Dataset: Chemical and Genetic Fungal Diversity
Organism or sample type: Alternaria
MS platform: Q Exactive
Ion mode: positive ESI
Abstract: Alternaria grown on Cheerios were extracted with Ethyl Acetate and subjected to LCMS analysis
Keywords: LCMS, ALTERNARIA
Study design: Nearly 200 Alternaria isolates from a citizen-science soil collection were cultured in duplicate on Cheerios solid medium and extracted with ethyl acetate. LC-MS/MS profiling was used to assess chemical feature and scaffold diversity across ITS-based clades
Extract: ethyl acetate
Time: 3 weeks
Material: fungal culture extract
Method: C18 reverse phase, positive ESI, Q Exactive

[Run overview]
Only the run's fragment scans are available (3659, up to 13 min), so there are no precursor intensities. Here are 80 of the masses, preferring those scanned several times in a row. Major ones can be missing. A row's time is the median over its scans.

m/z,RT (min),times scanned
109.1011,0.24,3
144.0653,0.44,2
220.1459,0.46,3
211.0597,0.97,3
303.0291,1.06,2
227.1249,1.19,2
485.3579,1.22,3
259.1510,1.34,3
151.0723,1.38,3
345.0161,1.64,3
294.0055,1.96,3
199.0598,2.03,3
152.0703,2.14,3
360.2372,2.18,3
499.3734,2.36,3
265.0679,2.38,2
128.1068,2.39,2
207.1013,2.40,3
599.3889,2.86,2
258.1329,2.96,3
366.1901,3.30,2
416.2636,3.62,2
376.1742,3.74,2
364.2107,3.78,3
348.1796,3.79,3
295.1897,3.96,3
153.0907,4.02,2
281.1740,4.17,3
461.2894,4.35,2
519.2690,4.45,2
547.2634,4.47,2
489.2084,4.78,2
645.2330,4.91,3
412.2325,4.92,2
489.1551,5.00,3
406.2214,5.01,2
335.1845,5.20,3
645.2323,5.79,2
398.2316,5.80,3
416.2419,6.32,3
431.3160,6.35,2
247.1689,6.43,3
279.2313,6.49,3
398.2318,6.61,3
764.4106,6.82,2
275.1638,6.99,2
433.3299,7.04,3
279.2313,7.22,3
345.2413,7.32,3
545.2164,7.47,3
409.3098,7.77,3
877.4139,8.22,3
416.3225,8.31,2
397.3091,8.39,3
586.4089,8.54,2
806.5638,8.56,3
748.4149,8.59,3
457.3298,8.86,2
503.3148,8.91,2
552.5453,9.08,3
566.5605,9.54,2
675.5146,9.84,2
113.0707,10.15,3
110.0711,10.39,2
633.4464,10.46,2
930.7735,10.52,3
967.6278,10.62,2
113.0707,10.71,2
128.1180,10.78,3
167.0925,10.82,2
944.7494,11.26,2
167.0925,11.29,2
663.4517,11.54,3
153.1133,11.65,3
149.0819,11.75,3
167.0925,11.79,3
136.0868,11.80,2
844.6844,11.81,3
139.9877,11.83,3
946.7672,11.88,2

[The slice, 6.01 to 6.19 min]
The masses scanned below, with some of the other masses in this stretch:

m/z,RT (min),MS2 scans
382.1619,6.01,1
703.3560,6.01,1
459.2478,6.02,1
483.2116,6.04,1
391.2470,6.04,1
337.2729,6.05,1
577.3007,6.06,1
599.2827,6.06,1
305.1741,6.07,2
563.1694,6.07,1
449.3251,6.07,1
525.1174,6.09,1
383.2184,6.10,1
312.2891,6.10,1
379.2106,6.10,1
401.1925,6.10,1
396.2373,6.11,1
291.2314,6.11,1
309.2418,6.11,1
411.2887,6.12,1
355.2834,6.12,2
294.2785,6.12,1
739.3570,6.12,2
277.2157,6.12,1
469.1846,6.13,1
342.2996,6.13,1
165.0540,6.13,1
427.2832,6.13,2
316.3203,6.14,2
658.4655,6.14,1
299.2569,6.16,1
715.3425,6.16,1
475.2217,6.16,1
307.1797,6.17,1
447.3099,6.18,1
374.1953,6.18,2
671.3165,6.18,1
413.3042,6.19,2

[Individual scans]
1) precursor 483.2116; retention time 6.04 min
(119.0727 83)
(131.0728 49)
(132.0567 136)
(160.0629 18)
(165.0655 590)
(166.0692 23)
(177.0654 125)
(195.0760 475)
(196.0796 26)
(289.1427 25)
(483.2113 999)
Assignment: Tentative composition C26H31N2O7+. Estimated probability 0.51.
Peaks: 119.0727 C8H9N+•; 132.0567 C9H8O+•; 165.0655 C8H9N2O2+; 177.0654 C9H9N2O2+; 195.0760 C9H11N2O3+; 289.1427 C17H21O4+; 483.2113 precursor

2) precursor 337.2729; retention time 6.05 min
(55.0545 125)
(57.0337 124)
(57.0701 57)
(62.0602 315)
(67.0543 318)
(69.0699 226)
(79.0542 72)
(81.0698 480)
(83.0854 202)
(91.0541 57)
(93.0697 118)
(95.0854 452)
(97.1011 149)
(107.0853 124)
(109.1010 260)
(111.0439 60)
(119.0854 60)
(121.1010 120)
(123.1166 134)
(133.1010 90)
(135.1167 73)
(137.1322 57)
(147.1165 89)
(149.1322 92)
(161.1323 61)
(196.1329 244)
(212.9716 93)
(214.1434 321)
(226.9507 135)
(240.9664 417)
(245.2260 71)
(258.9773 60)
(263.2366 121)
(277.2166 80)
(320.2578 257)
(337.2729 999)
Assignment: A weak lead: MG 18:2, C21H38O4, [M+H-H2O]+. Estimated probability 0.62.
Peaks: 55.0545 C4H7+; 57.0337 C3H5O+; 57.0701 C4H9+; 67.0543 C5H7+; 69.0699 C5H9+; 79.0542 C6H7+; 81.0698 C6H9+; 83.0854 C6H11+; 91.0541 C7H7+; 93.0697 C7H9+; 95.0854 C7H11+; 97.1011 C7H13+; 107.0853 C8H11+; 109.1010 C8H13+; 111.0439 C6H7O2+; 119.0854 C9H11+; 121.1010 C9H13+; 123.1166 C9H15+; 135.1167 C10H15+; 137.1322 C10H17+; 147.1165 C11H15+; 149.1322 C11H17+; 161.1323 C12H17+; 245.2260 C18H29+ (C3H8O3 lost); 263.2366 C18H31O+ (C3H6O2 lost); 277.2166 C18H29O2+ (C3H8O lost); 337.2729 precursor

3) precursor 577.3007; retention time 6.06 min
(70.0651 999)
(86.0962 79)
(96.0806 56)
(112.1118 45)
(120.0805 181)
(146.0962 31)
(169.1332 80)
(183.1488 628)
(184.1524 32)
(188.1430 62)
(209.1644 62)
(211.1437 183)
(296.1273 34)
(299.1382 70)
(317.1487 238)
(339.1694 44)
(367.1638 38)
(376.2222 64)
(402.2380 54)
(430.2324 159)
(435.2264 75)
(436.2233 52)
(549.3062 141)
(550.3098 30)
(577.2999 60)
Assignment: Ion C32H41N4O6+, likely [M+H]+ of C32H40N4O6; structure open. Estimated probability 0.81.
Peaks: 70.0651 C4H8N+; 86.0962 C5H12N+; 96.0806 C6H10N+; 112.1118 C7H14N+; 120.0805 C8H10N+; 169.1332 C9H17N2O+; 183.1488 C10H19N2O+; 188.1430 C13H18N+; 209.1644 C12H21N2O+; 211.1437 C11H19N2O2+; 299.1382 C17H19N2O3+; 317.1487 C17H21N2O4+; 339.1694 C20H23N2O3+; 376.2222 C20H30N3O4+; 402.2380 C22H32N3O4+; 430.2324 C23H32N3O5+; 435.2264 C26H31N2O4+; 436.2233 C25H30N3O4+; 549.3062 C31H41N4O5+ (CO lost); 577.2999 precursor
Chance of each structure for C32H40N4O6 [M+H]+: CC(C)CC1NC(=O)C2CCCN2C(=O)C(C)NC(=O)C(Cc2ccccc2)OC(=O)C(Cc2ccccc2)NC1=O (in silico), p=0.13; other, p=0.87

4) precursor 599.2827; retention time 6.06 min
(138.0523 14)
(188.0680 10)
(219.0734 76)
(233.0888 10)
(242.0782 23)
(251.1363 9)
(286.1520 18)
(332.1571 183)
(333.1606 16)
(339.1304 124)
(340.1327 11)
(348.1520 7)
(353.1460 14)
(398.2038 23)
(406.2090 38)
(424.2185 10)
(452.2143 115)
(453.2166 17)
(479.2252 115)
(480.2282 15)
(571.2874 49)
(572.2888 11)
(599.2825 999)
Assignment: Comes out with scan 3, and together they fit one molecule, C32H40N4O6, as [M+H]+ there and [M+Na]+ here. The ion is then C32H40N4NaO6+.
Peaks: 138.0523 C5H9NNaO2+; 188.0680 C9H11NNaO2+; 219.0734 C9H12N2NaO3+; 233.0888 C10H14N2NaO3+; 242.0782 C12H13NNaO3+; 251.1363 C11H20N2NaO3+; 286.1520 C14H21N3NaO2+; 332.1571 C15H23N3NaO4+; 398.2038 C20H29N3NaO4+; 406.2090 C22H29N3NaO3+; 424.2185 C22H31N3NaO4+; 452.2143 C23H31N3NaO5+; 479.2252 C24H32N4NaO5+; 571.2874 C31H40N4NaO5+ (CO lost); 599.2825 precursor

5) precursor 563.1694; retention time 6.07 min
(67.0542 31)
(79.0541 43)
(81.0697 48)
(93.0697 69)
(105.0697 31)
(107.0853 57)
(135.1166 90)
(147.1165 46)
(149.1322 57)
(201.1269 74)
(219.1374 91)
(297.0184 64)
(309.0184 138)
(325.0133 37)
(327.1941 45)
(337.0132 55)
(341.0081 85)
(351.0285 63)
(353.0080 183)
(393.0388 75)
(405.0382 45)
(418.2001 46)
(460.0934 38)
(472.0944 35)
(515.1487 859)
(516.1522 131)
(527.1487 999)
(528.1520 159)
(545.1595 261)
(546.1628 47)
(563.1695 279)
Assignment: Losses from the precursor: H2O to 545.1595, 2 H2O to 527.1487. Candidate ion formulas, none certain: C34H27O8+, score 0.86. If C34H27O8+: peaks explained: 545.1595 C34H25O7+, 527.1487 C34H23O6+, 515.1487 C33H23O6+, 201.1269 C14H17O+, 147.1165 C11H15+, 135.1166 C10H15+, 107.0853 C8H11+, 93.0697 C7H9+, 81.0697 C6H9+, 79.0541 C6H7+.

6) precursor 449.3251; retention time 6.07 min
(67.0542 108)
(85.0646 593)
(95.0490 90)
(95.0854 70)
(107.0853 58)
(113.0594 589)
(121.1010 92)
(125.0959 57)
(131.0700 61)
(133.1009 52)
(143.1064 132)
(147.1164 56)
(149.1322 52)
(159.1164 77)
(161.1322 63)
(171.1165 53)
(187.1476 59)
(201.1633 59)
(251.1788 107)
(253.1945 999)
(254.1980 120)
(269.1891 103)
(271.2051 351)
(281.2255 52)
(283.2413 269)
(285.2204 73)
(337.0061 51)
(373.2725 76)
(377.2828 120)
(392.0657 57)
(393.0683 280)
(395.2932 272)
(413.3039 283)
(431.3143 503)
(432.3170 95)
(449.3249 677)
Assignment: Tentative composition C27H45O5+. Estimated probability 0.59.
Peaks: 67.0542 C5H7+; 85.0646 C5H9O+; 95.0490 C6H7O+; 95.0854 C7H11+; 107.0853 C8H11+; 113.0594 C6H9O2+; 121.1010 C9H13+; 125.0959 C8H13O+; 131.0700 C6H11O3+; 143.1064 C8H15O2+; 147.1164 C11H15+; 149.1322 C11H17+; 159.1164 C12H15+; 161.1322 C12H17+; 171.1165 C13H15+; 187.1476 C14H19+; 201.1633 C15H21+; 271.2051 C19H27O+; 283.2413 C21H31+; 285.2204 C20H29O+; 373.2725 C24H37O3+ (C3H8O2 lost); 377.2828 C27H37O+; 395.2932 C27H39O2+ (3 H2O lost); 413.3039 C27H41O3+ (2 H2O lost); 431.3143 C27H43O4+ (H2O lost); 449.3249 precursor

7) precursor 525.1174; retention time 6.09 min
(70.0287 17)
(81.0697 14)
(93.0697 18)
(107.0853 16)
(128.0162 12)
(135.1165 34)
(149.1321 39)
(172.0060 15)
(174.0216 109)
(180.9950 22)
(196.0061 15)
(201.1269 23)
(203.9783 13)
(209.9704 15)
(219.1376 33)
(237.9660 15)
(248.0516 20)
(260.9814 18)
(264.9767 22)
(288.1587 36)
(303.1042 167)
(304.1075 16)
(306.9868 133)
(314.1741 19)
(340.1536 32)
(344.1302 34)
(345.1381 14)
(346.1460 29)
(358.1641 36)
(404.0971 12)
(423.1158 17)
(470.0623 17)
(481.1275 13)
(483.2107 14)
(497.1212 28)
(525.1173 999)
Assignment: Small ions: 149.1321 C11H17+, 135.1165 C10H15+, 107.0853 C8H11+, 93.0697 C7H9+, 81.0697 C6H9+, 70.0287 C3H4NO+. Candidate ion formulas, none certain: C22H25N2O11S+, score 0.27.

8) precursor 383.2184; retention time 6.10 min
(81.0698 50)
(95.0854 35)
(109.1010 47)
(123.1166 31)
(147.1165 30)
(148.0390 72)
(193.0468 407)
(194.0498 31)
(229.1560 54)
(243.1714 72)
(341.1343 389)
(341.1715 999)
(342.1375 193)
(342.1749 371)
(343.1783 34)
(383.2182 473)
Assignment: Ion C22H32NaO4+, likely [M+Na]+ of C22H32O4; structure open. Estimated probability 0.98.
Peaks: 81.0698 C6H9+; 109.1010 C8H13+; 193.0468 C8H10NaO4+; 229.1560 C14H22NaO+; 243.1714 C15H24NaO+; 341.1715 C19H26NaO4+ (C3H6 lost); 383.2182 precursor

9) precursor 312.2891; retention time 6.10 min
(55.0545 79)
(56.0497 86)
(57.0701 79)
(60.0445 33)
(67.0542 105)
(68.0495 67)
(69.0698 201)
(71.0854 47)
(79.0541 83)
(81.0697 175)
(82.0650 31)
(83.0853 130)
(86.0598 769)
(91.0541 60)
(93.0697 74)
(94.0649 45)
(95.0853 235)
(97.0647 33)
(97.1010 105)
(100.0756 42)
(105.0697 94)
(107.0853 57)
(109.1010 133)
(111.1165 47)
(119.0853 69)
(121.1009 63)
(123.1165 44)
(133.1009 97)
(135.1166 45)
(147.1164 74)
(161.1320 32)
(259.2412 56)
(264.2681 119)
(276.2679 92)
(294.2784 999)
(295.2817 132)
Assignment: Composition C19H38NO2+; not identified further. Estimated probability 1.00.
Peaks: 55.0545 C4H7+; 56.0497 C3H6N+; 57.0701 C4H9+; 67.0542 C5H7+; 68.0495 C4H6N+; 69.0698 C5H9+; 71.0854 C5H11+; 79.0541 C6H7+; 81.0697 C6H9+; 83.0853 C6H11+; 86.0598 C4H8NO+; 91.0541 C7H7+; 93.0697 C7H9+; 94.0649 C6H8N+; 95.0853 C7H11+; 97.1010 C7H13+; 100.0756 C5H10NO+; 105.0697 C8H9+; 107.0853 C8H11+; 109.1010 C8H13+; 111.1165 C8H15+; 119.0853 C9H11+; 121.1009 C9H13+; 123.1165 C9H15+; 135.1166 C10H15+; 147.1164 C11H15+; 259.2412 C19H31+ (2 H2O + NH3 lost); 264.2681 C18H34N+ (CH4O2 lost); 276.2679 C19H34N+ (2 H2O lost); 294.2784 C19H36NO+ (H2O lost)

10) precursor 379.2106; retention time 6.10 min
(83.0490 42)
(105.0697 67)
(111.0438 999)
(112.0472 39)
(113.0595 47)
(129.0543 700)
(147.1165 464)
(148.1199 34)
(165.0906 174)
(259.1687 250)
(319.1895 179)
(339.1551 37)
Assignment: Ion C21H31O6+, likely [M+H]+ of C21H30O6; structure open. Estimated probability 0.82.
Peaks: 83.0490 C5H7O+; 105.0697 C8H9+; 111.0438 C6H7O2+; 113.0595 C6H9O2+; 129.0543 C6H9O3+; 147.1165 C11H15+; 165.0906 C10H13O2+; 259.1687 C17H23O2+; 319.1895 C19H27O4+ (C2H4O2 lost)

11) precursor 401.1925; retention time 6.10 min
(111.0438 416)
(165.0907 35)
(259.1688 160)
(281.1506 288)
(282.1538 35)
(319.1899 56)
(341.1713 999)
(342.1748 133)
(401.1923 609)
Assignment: Comes out with scan 10, and together they fit one molecule, C21H30O6, as [M+H]+ there and [M+Na]+ here. The ion is then C21H30NaO6+.
Peaks: 111.0438 C6H7O2+; 259.1688 C17H23O2+; 281.1506 C17H22NaO2+; 319.1899 C19H27O4+ (C2H3NaO2 lost); 341.1713 C19H26NaO4+ (C2H4O2 lost); 401.1923 precursor

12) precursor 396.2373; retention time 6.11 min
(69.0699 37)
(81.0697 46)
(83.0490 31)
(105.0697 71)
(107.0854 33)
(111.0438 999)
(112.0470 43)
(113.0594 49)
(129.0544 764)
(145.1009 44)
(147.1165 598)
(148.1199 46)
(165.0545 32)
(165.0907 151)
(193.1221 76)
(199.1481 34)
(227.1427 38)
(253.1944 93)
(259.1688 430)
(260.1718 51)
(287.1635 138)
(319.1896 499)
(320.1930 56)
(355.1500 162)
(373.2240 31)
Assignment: Appears at about the same time as scan 10, and together they fit one molecule, C21H30O6, as [M+H]+ there and [M+NH4]+ here. That would make the ion C21H34NO6+.
Peaks: 81.0697 C6H9+; 105.0697 C8H9+; 111.0438 C6H7O2+; 113.0594 C6H9O2+; 129.0544 C6H9O3+; 145.1009 C11H13+; 147.1165 C11H15+; 165.0907 C10H13O2+; 193.1221 C12H17O2+; 253.1944 C19H25+; 259.1688 C17H23O2+; 287.1635 C18H23O3+; 319.1896 C19H27O4+ (C2H7NO2 lost)

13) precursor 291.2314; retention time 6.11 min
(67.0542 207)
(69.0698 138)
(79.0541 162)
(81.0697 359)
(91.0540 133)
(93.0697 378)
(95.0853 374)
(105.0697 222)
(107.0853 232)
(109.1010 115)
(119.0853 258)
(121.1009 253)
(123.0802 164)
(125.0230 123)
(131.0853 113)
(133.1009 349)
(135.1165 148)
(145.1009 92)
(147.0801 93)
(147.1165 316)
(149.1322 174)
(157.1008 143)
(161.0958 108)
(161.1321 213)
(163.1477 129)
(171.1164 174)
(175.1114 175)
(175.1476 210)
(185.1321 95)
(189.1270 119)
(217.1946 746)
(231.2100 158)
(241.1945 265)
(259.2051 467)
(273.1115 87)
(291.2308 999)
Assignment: Composition C19H31O2+; not identified further. Estimated probability 1.00.
Peaks: 67.0542 C5H7+; 69.0698 C5H9+; 79.0541 C6H7+; 81.0697 C6H9+; 91.0540 C7H7+; 93.0697 C7H9+; 95.0853 C7H11+; 105.0697 C8H9+; 107.0853 C8H11+; 109.1010 C8H13+; 119.0853 C9H11+; 121.1009 C9H13+; 123.0802 C8H11O+; 131.0853 C10H11+; 135.1165 C10H15+; 145.1009 C11H13+; 147.0801 C10H11O+; 147.1165 C11H15+; 149.1322 C11H17+; 157.1008 C12H13+; 161.0958 C11H13O+; 161.1321 C12H17+; 163.1477 C12H19+; 175.1114 C12H15O+; 175.1476 C13H19+; 189.1270 C13H17O+; 217.1946 C16H25+ (C3H6O2 lost); 231.2100 C17H27+ (C2H4O2 lost); 241.1945 C18H25+; 259.2051 C18H27O+ (CH4O lost); 291.2308 precursor

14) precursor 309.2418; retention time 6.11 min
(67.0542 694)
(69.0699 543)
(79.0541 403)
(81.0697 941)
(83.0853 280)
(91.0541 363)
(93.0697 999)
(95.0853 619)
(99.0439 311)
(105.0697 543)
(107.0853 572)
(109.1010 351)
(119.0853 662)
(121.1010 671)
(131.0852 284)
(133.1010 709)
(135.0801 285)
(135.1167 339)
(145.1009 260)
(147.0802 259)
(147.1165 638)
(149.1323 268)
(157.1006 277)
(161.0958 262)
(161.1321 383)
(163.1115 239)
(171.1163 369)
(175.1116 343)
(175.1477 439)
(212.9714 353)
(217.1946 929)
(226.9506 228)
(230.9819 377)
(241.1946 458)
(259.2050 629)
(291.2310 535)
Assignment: Composition C19H33O3+; not identified further. Estimated probability 1.00.
Peaks: 67.0542 C5H7+; 69.0699 C5H9+; 79.0541 C6H7+; 81.0697 C6H9+; 83.0853 C6H11+; 91.0541 C7H7+; 93.0697 C7H9+; 95.0853 C7H11+; 99.0439 C5H7O2+; 105.0697 C8H9+; 107.0853 C8H11+; 109.1010 C8H13+; 119.0853 C9H11+; 121.1010 C9H13+; 131.0852 C10H11+; 135.0801 C9H11O+; 135.1167 C10H15+; 145.1009 C11H13+; 147.0802 C10H11O+; 147.1165 C11H15+; 149.1323 C11H17+; 157.1006 C12H13+; 161.0958 C11H13O+; 161.1321 C12H17+; 163.1115 C11H15O+; 175.1477 C13H19+; 217.1946 C16H25+ (C3H8O3 lost); 241.1946 C18H25+; 259.2050 C18H27O+; 291.2310 C19H31O2+ (H2O lost)

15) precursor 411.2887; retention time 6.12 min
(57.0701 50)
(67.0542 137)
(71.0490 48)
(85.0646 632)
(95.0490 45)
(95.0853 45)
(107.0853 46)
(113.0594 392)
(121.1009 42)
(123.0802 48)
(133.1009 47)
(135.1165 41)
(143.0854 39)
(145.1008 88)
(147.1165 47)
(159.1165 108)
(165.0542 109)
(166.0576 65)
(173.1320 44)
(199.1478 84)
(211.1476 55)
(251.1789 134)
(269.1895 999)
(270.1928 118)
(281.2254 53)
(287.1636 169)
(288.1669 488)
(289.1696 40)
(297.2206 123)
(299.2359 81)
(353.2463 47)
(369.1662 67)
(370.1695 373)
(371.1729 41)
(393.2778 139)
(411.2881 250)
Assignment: Composition C27H39O3+; not identified further. Estimated probability 1.00. Likely class: Steroids and steroid derivatives.
Peaks: 57.0701 C4H9+; 67.0542 C5H7+; 71.0490 C4H7O+; 85.0646 C5H9O+; 95.0490 C6H7O+; 95.0853 C7H11+; 107.0853 C8H11+; 113.0594 C6H9O2+; 121.1009 C9H13+; 123.0802 C8H11O+; 135.1165 C10H15+; 145.1008 C11H13+; 147.1165 C11H15+; 159.1165 C12H15+; 165.0542 C9H9O3+; 173.1320 C13H17+; 199.1478 C15H19+; 211.1476 C16H19+; 251.1789 C19H23+; 269.1895 C19H25O+; 281.2254 C21H29+; 287.1636 C18H23O3+; 297.2206 C21H29O+; 299.2359 C21H31O+; 353.2463 C24H33O2+ (C3H6O lost); 393.2778 C27H37O2+ (H2O lost); 411.2881 precursor

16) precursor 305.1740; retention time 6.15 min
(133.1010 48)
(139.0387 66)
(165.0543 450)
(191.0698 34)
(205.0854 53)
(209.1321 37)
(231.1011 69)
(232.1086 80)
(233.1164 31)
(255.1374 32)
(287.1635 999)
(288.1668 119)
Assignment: Ion C18H25O4+, likely [M+H]+ of C18H24O4; structure open. Estimated probability 0.97.
Peaks: 139.0387 C7H7O3+; 165.0543 C9H9O3+; 205.0854 C12H13O3+; 231.1011 C14H15O3+ (C4H10O lost); 287.1635 C18H23O3+ (H2O lost)
Chance of each structure for C18H24O4 [M+H]+: solanapyrone E, COc1cc(C2C(C)C=CC3CCCCC32)oc(=O)c1CO, p=0.06; prosolanapyrone II, CC=CC=CCCCCC=Cc1cc(OC)c(CO)c(=O)o1, p=0.06; other, p=0.88

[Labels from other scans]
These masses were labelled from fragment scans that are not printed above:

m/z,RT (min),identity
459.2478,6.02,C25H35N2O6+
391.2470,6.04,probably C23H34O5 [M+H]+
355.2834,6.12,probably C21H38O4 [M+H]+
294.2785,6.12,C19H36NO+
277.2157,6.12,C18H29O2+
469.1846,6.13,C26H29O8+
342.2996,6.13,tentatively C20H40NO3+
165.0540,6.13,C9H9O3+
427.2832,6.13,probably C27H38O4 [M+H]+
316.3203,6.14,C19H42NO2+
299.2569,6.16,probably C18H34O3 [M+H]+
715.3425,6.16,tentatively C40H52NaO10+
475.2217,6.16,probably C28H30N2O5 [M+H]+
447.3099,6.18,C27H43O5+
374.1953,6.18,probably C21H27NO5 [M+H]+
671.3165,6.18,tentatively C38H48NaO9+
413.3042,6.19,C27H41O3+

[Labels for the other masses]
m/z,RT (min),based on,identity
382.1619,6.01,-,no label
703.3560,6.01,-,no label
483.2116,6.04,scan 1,tentatively C26H31N2O7+
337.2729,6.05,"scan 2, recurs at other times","tentatively MG 18:2, C21H38O4 [M+H-H2O]+ (perhaps background, or a peak's tail)"
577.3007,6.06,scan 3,probably C32H40N4O6 [M+H]+
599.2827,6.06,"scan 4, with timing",probably [M+Na]+ of the molecule that gives 577.3007 (C32H40N4O6)
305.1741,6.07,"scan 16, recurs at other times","probably C18H24O4 [M+H]+ (perhaps background, or a peak's tail)"
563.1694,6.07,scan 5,no label
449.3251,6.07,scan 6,tentatively C27H45O5+
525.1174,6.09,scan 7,no label
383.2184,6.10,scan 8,probably C22H32O4 [M+Na]+
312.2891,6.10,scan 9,C19H38NO2+
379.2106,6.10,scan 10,probably C21H30O6 [M+H]+
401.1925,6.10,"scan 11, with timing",probably [M+Na]+ of the molecule that gives 379.2106 (C21H30O6)
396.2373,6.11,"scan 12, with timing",probably [M+NH4]+ of the molecule that gives 379.2106 (C21H30O6)
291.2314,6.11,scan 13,C19H31O2+
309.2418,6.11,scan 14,C19H33O3+
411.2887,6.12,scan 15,C27H39O3+
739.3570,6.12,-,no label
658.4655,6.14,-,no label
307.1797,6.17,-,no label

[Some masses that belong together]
- At 6.06 min, 2 masses probably come from one molecule, C32H40N4O6: 577.3007 [M+H]+ and 599.2827 [M+Na]+.
- At 6.10 min, 3 masses probably come from one molecule, C21H30O6: 379.2106 [M+H]+, 401.1925 [M+Na]+ and 396.2373 [M+NH4]+.